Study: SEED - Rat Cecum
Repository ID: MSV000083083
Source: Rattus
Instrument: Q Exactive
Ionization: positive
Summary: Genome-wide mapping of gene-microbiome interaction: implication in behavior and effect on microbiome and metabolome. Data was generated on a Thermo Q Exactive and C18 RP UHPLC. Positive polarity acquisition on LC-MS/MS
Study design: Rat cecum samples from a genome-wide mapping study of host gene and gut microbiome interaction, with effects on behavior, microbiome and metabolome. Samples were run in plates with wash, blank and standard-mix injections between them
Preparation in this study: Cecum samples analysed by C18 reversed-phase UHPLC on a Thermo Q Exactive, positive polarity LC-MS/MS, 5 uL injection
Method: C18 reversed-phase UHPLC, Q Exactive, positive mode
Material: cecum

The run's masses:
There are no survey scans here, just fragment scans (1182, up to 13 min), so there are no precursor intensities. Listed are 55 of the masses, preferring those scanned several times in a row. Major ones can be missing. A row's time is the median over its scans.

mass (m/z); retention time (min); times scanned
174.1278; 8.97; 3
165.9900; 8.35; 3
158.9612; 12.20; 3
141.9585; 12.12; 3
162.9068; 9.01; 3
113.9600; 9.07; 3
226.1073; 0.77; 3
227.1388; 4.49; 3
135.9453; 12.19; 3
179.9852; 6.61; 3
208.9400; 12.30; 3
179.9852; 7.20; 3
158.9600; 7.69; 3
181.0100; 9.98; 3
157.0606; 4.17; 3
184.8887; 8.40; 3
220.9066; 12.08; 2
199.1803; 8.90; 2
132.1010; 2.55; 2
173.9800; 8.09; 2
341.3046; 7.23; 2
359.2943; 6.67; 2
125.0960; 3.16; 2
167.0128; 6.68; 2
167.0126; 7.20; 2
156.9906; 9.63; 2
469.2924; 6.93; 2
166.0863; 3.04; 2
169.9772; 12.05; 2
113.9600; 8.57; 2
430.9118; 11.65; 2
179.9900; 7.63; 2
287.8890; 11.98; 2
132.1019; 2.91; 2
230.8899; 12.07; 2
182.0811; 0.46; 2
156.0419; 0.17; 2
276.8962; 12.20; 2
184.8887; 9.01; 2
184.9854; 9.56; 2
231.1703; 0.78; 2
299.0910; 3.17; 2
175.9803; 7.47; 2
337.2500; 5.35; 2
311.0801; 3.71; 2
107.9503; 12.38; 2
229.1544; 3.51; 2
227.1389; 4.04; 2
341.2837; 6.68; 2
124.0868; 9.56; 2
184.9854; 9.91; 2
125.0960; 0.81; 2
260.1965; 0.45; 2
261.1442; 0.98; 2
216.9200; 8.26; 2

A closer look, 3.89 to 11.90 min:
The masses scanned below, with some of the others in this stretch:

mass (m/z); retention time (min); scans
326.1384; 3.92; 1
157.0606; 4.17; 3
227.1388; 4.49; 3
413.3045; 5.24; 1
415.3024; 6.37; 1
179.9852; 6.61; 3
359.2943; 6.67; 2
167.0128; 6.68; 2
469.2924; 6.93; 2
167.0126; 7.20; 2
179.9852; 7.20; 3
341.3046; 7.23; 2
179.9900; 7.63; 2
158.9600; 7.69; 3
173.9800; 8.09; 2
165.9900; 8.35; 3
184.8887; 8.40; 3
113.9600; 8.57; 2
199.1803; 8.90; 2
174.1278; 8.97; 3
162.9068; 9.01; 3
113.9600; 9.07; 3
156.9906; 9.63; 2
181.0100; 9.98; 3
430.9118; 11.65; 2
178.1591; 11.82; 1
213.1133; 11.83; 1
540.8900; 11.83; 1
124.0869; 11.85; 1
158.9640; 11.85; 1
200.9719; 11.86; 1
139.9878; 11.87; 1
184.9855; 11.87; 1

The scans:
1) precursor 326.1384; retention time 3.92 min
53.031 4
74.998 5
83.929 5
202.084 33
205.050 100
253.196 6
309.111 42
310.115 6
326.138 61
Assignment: Ion formula C19H20NO4+; adduct and structure open.
Peaks:
  326.138 = C19H20NO4+ precursor
  309.111 = C19H17O4+ (NH3 lost)
  205.050 = C11H9O4+

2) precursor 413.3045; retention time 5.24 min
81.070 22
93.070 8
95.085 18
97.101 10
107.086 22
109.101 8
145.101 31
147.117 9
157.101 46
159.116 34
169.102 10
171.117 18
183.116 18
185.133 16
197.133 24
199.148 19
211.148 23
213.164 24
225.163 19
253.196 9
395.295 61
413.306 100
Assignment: Level 3: related to the [M+H-H2O]+ ion of 9-acetyl-17-hydroxy-10,14-dimethyl-20-oxahexacyclo[11.9.0.0<2,10>.0<4,9>.0<14, 19>.0<19,21>]docosane, CC(=O)C12CCCCC1CC1C3CC4OC45CC(O)CCC5(C)C3CCC12C, with +C2H4O (+44.0262 Da). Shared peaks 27, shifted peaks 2. That gives C27H41O3+. The link is tentative.
Peaks:
  413.306 = C27H41O3+ precursor
  395.295 = C27H39O2+ (H2O lost)
  225.163 = C17H21+
  213.164 = C16H21+
  211.148 = C16H19+
  199.148 = C15H19+
  197.133 = C15H17+
  185.133 = C14H17+
  183.116 = C14H15+
  171.117 = C13H15+
  169.102 = C13H13+
  159.116 = C12H15+
  157.101 = C12H13+
  147.117 = C11H15+
  145.101 = C11H13+
  109.101 = C8H13+
  107.086 = C8H11+
  95.085 = C7H11+
  93.070 = C7H9+
  81.070 = C6H9+

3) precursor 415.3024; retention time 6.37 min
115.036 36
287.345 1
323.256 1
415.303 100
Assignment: Ion formula C21H44NaO6+; adduct and structure open.
Peaks:
  415.303 = C21H44NaO6+ precursor
  115.036 = C3H8NaO3+

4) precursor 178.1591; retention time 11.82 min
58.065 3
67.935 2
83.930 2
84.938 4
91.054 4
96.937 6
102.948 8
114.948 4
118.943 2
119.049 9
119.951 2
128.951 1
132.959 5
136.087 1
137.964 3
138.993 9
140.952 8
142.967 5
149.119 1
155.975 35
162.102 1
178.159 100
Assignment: Ion formula C12H20N+; adduct and structure open. This scan alone may not settle the call.

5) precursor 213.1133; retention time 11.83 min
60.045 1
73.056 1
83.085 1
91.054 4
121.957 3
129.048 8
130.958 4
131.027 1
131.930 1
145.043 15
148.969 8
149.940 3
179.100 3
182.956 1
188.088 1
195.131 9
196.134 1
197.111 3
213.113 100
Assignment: Ion formula probably C12H13N4+. This scan alone may not settle the call.

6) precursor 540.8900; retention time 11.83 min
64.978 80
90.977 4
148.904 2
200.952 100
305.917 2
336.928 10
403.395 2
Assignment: Reads as inorganic or metal-containing ion.

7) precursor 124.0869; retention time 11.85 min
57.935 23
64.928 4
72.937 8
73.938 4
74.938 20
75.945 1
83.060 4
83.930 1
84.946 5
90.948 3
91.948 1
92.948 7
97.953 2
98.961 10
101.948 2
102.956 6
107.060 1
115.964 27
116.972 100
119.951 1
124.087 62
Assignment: Ion formula C6H10N3+; adduct and structure open. May be an in-source fragment. Much of the strong signal is not assigned to this ion.

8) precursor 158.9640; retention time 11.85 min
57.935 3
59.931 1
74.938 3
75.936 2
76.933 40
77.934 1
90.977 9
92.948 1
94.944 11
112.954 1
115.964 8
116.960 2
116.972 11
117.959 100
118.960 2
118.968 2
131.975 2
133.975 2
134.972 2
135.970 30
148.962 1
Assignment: Reads as salt cluster ion.

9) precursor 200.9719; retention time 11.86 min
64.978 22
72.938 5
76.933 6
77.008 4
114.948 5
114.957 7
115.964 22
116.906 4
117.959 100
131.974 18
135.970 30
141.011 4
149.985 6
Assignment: Reads as inorganic or metal-containing ion.

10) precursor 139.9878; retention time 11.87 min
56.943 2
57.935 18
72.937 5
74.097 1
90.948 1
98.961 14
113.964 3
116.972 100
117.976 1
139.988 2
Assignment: Reads as inorganic or metal-containing ion.

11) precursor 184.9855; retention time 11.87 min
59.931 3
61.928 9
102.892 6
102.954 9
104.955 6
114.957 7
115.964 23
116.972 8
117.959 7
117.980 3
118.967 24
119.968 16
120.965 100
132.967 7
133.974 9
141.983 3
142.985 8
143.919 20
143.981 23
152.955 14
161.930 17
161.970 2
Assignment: Reads as inorganic or metal-containing ion.

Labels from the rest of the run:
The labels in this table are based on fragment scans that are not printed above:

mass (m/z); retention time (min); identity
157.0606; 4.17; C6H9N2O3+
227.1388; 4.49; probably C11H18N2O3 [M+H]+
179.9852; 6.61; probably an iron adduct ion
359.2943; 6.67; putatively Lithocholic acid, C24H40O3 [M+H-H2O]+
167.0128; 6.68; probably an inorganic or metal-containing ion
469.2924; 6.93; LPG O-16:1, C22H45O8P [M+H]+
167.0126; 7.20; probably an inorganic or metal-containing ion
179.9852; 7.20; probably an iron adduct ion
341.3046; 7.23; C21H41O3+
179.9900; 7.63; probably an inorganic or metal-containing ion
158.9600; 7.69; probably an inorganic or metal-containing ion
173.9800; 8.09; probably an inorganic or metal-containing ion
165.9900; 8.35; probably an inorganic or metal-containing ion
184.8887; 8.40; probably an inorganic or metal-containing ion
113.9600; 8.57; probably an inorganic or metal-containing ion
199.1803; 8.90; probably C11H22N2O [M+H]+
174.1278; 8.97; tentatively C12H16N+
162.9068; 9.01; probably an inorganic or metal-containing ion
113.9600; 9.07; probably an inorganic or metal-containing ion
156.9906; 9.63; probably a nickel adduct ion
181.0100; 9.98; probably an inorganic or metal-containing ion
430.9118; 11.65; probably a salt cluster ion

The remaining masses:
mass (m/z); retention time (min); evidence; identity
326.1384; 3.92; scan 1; C19H20NO4+
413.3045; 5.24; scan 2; C27H41O3+
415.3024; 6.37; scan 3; C21H44NaO6+
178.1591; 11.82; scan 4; probably C12H20N+
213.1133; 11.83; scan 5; tentatively C12H13N4+
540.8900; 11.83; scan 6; probably an inorganic or metal-containing ion
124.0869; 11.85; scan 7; probably C6H10N3+ (the spectrum may be mixed)
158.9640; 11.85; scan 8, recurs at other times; probably a salt cluster ion (perhaps background, or a peak's tail)
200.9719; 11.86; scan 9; probably an inorganic or metal-containing ion
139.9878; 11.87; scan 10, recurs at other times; probably an inorganic or metal-containing ion (perhaps background, or a peak's tail)
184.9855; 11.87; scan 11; probably an inorganic or metal-containing ion